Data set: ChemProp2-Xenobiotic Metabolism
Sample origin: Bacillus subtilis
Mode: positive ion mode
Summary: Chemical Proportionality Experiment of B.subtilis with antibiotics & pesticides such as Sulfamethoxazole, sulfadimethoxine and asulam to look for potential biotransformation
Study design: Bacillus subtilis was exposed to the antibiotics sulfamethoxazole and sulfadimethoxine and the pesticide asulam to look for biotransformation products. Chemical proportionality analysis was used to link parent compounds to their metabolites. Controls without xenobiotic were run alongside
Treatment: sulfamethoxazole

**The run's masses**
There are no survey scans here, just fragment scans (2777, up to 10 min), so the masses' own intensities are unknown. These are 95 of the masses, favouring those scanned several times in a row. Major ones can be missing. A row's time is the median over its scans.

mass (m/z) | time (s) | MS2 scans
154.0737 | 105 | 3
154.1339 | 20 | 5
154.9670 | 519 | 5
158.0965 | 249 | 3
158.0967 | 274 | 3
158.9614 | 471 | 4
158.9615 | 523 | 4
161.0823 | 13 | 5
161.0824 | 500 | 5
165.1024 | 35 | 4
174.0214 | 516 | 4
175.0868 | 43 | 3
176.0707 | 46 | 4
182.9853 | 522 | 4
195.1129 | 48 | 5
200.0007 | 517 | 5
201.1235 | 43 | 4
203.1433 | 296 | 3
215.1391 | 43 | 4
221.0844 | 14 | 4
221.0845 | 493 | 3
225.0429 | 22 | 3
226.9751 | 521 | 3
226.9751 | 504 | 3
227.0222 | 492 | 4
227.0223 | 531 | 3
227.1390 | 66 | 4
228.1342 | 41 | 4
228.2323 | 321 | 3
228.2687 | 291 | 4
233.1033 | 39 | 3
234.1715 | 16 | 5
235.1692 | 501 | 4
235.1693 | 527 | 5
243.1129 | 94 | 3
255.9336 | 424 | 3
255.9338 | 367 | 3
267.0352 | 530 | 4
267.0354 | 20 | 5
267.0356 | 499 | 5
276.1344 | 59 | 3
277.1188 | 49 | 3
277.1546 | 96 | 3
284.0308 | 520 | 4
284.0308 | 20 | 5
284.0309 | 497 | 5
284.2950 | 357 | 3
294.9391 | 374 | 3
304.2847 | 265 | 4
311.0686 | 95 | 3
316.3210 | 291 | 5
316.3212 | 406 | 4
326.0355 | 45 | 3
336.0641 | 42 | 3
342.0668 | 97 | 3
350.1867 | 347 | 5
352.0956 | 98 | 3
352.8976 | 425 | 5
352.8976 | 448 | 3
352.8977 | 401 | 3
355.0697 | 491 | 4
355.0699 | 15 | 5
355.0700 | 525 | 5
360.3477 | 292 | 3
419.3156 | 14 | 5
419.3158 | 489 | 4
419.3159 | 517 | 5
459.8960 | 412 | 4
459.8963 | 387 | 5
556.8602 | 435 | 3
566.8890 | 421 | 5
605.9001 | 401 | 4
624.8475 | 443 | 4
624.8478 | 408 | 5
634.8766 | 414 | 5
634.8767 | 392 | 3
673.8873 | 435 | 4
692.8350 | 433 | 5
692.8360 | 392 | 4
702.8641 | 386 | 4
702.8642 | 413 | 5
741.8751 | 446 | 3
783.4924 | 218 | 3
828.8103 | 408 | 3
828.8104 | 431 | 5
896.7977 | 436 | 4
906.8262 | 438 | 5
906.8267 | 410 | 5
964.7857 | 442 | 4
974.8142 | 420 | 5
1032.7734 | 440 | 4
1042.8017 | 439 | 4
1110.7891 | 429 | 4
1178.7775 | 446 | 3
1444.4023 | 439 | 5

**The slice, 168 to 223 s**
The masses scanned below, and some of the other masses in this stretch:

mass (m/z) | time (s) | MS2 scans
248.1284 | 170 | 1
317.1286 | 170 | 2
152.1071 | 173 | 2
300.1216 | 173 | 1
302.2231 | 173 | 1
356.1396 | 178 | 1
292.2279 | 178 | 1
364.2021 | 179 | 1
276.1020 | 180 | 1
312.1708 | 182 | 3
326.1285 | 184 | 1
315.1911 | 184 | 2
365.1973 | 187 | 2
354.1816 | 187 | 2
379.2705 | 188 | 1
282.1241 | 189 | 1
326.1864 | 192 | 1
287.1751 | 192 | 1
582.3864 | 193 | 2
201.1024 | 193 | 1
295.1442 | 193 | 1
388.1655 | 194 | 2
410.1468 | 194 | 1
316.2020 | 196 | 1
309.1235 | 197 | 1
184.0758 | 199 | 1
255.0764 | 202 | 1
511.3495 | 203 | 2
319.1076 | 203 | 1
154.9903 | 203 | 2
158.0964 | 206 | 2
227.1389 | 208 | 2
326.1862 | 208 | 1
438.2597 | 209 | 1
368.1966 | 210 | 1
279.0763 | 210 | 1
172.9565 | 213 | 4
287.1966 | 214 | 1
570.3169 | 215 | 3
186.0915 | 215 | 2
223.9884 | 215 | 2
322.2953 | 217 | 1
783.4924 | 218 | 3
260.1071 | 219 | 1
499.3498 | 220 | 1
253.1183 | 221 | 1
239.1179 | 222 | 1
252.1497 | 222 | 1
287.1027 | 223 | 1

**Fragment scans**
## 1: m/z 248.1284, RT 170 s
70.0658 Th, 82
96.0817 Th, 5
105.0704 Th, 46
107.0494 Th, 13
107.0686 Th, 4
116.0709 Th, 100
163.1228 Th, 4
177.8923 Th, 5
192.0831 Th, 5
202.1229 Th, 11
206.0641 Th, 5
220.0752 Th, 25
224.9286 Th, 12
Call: [M+H]+ of C14H17NO3; best candidate, uncertain: 1-(3-phenylpropanoyl)pyrrolidine-2-carboxylic acid, O=C(O)C1CCCN1C(=O)CCc1ccccc1. Confidence 0.67. Likely class: Carboxylic acids and derivatives.
Assigned peaks:
- 202.1229: C13H16NO+ loss of CH2O2
- 116.0709: C5H10NO2+
- 107.0494: C7H7O+
- 105.0704: C8H9+
- 96.0817: C6H10N+
- 70.0658: C4H8N+
Structure candidates for C14H17NO3 [M+H]+, most likely first:
- 1-(3-phenylpropanoyl)pyrrolidine-2-carboxylic acid, O=C(O)C1CCCN1C(=O)CCc1ccccc1 (67%)
- none of these (33%)

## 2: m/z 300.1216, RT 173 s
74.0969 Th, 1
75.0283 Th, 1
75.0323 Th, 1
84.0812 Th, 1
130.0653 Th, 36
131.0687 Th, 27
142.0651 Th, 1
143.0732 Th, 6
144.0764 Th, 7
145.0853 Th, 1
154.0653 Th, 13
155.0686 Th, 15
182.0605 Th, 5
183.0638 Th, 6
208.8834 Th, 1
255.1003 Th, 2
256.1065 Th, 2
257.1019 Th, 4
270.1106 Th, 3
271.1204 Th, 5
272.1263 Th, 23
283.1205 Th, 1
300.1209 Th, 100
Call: Tentative composition C20H15N2O+. What was isolated is the M+1 isotope of that ion.

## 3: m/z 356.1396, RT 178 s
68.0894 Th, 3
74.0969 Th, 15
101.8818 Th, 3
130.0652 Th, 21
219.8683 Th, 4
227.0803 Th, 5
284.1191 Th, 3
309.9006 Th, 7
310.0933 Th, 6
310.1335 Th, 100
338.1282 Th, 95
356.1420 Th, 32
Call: C22H18N3O2+; most likely C22H17N3O2 as [M+H]+. No structure assigned. Confidence 0.91.
Assigned peaks:
- 356.1420: C22H18N3O2+ (precursor)
- 310.1335: C21H16N3+ loss of CH2O2
- 130.0652: C9H8N+

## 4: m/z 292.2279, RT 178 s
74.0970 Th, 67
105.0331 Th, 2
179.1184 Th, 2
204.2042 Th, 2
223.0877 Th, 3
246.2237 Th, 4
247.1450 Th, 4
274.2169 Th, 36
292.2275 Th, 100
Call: Ion formula C18H30NO2+; adduct and structure open. Confidence 0.99.
Assigned peaks:
- 292.2275: C18H30NO2+ (precursor)
- 274.2169: C18H28NO+ loss of H2O
- 74.0970: C4H12N+

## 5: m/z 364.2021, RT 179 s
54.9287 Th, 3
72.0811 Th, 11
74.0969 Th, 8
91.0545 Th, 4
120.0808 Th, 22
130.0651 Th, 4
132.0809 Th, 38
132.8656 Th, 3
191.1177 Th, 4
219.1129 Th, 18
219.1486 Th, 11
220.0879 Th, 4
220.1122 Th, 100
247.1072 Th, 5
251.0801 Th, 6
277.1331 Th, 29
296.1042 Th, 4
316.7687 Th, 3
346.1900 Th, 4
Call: C22H26N3O2+; most likely C22H25N3O2 as [M+H]+. No structure assigned. Confidence 0.86.
Assigned peaks:
- 277.1331: C18H17N2O+ loss of C4H9NO
- 220.1122: C16H14N+
- 220.0879: C14H10N3+
- 219.1129: C12H15N2O2+
- 191.1177: C11H15N2O+
- 132.0809: C9H10N+
- 130.0651: C9H8N+
- 120.0808: C8H10N+
- 74.0969: C4H12N+
- 72.0811: C4H10N+

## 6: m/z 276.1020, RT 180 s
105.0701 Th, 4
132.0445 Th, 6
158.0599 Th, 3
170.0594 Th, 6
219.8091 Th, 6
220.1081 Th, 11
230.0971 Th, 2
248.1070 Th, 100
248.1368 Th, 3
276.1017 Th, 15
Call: Tentative composition C18H14NO2+. Confidence 0.88.
Assigned peaks:
- 276.1017: C18H14NO2+ (precursor)
- 248.1070: C17H14NO+ loss of CO
- 170.0594: C11H8NO+
- 132.0445: C8H6NO+

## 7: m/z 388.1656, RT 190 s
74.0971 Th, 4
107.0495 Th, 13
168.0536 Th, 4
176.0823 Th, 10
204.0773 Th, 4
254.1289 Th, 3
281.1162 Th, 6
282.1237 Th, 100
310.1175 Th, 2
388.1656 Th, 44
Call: Tentative composition C23H22N3O3+. Confidence 0.83.
Assigned peaks:
- 388.1656: C23H22N3O3+ (precursor)
- 282.1237: C16H16N3O2+
- 204.0773: C10H10N3O2+
- 176.0823: C9H10N3O+
- 107.0495: C7H7O+
- 74.0971: C4H12N+

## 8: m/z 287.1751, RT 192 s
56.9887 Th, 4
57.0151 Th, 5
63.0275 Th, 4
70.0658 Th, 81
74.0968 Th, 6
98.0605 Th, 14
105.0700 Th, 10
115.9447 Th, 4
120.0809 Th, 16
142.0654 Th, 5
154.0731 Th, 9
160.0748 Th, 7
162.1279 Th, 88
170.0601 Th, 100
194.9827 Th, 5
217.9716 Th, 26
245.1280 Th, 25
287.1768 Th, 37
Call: C17H23N2O2+; most likely C17H22N2O2 as [M+H]+. No structure assigned. Confidence 0.97. Likely class: Carboxylic acids and derivatives.
Assigned peaks:
- 287.1768: C17H23N2O2+ (precursor)
- 245.1280: C14H17N2O2+ loss of C3H6
- 170.0601: C11H8NO+
- 162.1279: C11H16N+
- 142.0654: C10H8N+
- 120.0809: C8H10N+
- 105.0700: C8H9+
- 98.0605: C5H8NO+
- 74.0968: C4H12N+
- 70.0658: C4H8N+
Structure candidates for C17H22N2O2 [M+H]+, most likely first:
- CC(C)c1ccc(CC2N=C(O)C3CCCN3C2=O)cc1 (in silico) (13%)
- none of these (87%)

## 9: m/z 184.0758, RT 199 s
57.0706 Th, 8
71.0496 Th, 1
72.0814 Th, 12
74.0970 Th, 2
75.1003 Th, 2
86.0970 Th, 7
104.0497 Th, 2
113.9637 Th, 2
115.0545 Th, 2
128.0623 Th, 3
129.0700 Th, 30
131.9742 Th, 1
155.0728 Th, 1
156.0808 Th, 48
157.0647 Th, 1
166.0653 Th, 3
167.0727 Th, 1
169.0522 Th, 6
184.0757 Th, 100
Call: Ion formula C12H10NO+; adduct and structure open. Confidence 1.00.
Assigned peaks:
- 184.0757: C12H10NO+ (precursor)
- 169.0522: C11H7NO+•
- 166.0653: C12H8N+ loss of H2O
- 156.0808: C11H10N+ loss of CO
- 129.0700: C10H9+ loss of C2HNO
- 115.0545: C9H7+ loss of C3H3NO

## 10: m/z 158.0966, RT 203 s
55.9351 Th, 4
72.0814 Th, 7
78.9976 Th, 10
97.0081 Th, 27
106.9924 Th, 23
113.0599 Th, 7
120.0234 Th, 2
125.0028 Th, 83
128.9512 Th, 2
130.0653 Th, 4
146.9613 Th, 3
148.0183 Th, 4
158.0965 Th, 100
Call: Fragments with one fitting formula: 130.0653 C9H8N+.

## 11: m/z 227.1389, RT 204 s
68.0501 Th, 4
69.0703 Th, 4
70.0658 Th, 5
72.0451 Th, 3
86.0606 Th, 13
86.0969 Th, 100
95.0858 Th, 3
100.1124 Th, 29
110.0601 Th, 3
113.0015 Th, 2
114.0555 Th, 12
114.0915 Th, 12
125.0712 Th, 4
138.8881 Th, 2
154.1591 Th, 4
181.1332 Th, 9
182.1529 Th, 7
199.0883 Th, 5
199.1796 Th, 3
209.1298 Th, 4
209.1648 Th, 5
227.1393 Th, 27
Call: C11H19N2O3+; most likely C11H18N2O3 as [M+H]+. No structure assigned. Confidence 0.82. Likely class: Carboxylic acids and derivatives.
Assigned peaks:
- 227.1393: C11H19N2O3+ (precursor)
- 209.1298: C11H17N2O2+ loss of H2O
- 181.1332: C10H17N2O+ loss of CH2O2
- 125.0712: C6H9N2O+
- 114.0915: C6H12NO+
- 114.0555: C5H8NO2+
- 100.1124: C6H14N+
- 86.0969: C5H12N+
- 86.0606: C4H8NO+
- 70.0658: C4H8N+
- 69.0703: C5H9+
- 68.0501: C4H6N+
Structure candidates for C11H18N2O3 [M+H]+, most likely first:
- cyclo(L-Leu-L-4-Hyp), CC(C)CC1NC(=O)C2CC(O)CN2C1=O (15%)
- CC(C)CC1NC(=O)C2C(O)CCN2C1=O (11%)
- CCC(C)C1NC(=O)C2CC(O)CN2C1=O (6%)
- CCC(C)C1NC(=O)C2C(O)CCN2C1=O (4%)
- CC(C)CC1N=C(O)C2CCC(O)N2C1=O (3%)
- none of these (61%)

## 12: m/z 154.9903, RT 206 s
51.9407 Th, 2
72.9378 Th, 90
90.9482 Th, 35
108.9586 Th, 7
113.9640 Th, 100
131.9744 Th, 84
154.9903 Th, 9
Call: Likely inorganic or metal-containing ion. Confidence 0.80.

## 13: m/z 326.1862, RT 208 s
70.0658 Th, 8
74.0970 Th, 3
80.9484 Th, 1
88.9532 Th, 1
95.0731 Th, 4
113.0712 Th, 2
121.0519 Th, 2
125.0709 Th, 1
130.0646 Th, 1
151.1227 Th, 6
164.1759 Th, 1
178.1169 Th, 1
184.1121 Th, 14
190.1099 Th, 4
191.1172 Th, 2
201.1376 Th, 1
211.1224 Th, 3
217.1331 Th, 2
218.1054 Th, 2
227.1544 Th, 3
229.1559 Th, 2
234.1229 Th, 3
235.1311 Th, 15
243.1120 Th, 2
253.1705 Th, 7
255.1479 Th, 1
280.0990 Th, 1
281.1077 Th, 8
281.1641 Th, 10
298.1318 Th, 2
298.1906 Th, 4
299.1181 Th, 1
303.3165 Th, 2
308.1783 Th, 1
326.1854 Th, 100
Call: Tentative composition C19H24N3O2+. Confidence 0.56.
Assigned peaks:
- 326.1854: C19H24N3O2+ (precursor)
- 253.1705: C17H21N2+ loss of C2H3NO2
- 235.1311: C12H17N3O2+•
- 227.1544: C15H19N2+ loss of C4H5NO2
- 218.1054: C12H14N2O2+•
- 217.1331: C13H17N2O+
- 211.1224: C14H15N2+
- 190.1099: C11H14N2O+•
- 184.1121: C13H14N+
- 151.1227: C9H15N2+
- 130.0646: C9H8N+
- 125.0709: C6H9N2O+
- 121.0519: C7H7NO+•
- 113.0712: C5H9N2O+
- 74.0970: C4H12N+
- 70.0658: C4H8N+

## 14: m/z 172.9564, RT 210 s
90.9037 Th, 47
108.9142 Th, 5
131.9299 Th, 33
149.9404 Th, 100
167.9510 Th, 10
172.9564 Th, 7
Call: Likely inorganic or metal-containing ion. Confidence 0.80.

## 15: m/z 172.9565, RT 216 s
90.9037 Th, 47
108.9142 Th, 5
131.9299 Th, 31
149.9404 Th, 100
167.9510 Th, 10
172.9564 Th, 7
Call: Likely inorganic or metal-containing ion. Confidence 0.80.

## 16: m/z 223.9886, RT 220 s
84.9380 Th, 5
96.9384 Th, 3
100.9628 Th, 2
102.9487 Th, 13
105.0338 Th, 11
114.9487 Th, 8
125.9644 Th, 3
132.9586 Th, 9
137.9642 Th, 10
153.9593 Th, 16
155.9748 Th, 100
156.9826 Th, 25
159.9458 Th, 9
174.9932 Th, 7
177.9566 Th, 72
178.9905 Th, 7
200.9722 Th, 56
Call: Likely inorganic or metal-containing ion. Confidence 0.80.

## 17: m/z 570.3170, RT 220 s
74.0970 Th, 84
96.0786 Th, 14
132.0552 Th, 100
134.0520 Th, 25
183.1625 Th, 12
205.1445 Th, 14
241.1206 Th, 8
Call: Ranked ion formulas (unconfirmed): C27H50NNaO8P+, score 0.77. The first would be C27H50NO8P as [M+Na]+. If C27H50NNaO8P+: fragments: 205.1445 C10H21O4+, 96.0786 C4H11NNa+, 74.0970 C4H12N+.

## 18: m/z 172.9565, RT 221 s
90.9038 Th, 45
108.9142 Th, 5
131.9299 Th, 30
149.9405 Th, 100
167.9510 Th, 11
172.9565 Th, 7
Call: Likely inorganic or metal-containing ion. Confidence 0.80.

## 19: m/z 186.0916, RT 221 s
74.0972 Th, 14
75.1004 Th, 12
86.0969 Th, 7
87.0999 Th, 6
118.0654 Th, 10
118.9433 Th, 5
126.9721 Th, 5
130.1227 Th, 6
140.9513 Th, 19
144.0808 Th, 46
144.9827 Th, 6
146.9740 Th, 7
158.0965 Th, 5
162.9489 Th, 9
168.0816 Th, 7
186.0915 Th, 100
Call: C12H12NO+; most likely C12H11NO as [M+H]+. No structure assigned.

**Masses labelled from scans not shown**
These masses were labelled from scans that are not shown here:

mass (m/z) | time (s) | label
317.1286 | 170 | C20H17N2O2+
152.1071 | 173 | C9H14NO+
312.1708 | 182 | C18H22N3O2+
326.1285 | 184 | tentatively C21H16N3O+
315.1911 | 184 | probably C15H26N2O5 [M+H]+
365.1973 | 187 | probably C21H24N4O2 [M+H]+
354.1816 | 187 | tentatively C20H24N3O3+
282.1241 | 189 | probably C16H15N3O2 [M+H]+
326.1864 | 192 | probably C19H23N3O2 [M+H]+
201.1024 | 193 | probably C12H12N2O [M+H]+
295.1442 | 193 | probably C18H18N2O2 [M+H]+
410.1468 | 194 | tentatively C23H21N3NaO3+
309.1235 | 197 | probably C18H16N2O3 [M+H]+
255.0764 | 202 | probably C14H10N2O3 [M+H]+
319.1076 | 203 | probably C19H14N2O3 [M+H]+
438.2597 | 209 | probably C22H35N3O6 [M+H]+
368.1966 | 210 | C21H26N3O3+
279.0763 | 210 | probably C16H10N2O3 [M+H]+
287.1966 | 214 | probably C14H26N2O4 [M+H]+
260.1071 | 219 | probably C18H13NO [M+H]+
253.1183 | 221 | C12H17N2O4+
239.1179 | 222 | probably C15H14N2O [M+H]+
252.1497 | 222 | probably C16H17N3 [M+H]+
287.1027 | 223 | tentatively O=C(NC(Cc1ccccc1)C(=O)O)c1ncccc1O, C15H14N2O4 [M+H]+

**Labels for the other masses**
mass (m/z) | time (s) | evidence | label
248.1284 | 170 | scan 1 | tentatively 1-(3-phenylpropanoyl)pyrrolidine-2-carboxylic acid, C14H17NO3 [M+H]+
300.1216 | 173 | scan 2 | perhaps an isotope peak of C20H15N2O+
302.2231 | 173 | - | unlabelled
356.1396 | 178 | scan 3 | probably C22H17N3O2 [M+H]+
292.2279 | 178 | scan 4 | C18H30NO2+
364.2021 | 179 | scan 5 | probably C22H25N3O2 [M+H]+
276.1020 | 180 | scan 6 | tentatively C18H14NO2+
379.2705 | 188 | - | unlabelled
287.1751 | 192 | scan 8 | probably C17H22N2O2 [M+H]+
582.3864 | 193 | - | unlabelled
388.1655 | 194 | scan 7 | tentatively C23H22N3O3+
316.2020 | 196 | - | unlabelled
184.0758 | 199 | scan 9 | C12H10NO+
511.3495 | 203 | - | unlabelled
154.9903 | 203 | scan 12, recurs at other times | probably an inorganic or metal-containing ion (perhaps background, or a peak's tail)
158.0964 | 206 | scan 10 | unlabelled
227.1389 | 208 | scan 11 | probably C11H18N2O3 [M+H]+
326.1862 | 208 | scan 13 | tentatively C19H24N3O2+
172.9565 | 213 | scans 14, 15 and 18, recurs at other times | probably an inorganic or metal-containing ion (perhaps background, or a peak's tail)
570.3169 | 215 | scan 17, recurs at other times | unlabelled (perhaps background, or a peak's tail)
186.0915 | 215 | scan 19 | probably C12H11NO [M+H]+
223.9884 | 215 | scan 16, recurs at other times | probably an inorganic or metal-containing ion (perhaps background, or a peak's tail)
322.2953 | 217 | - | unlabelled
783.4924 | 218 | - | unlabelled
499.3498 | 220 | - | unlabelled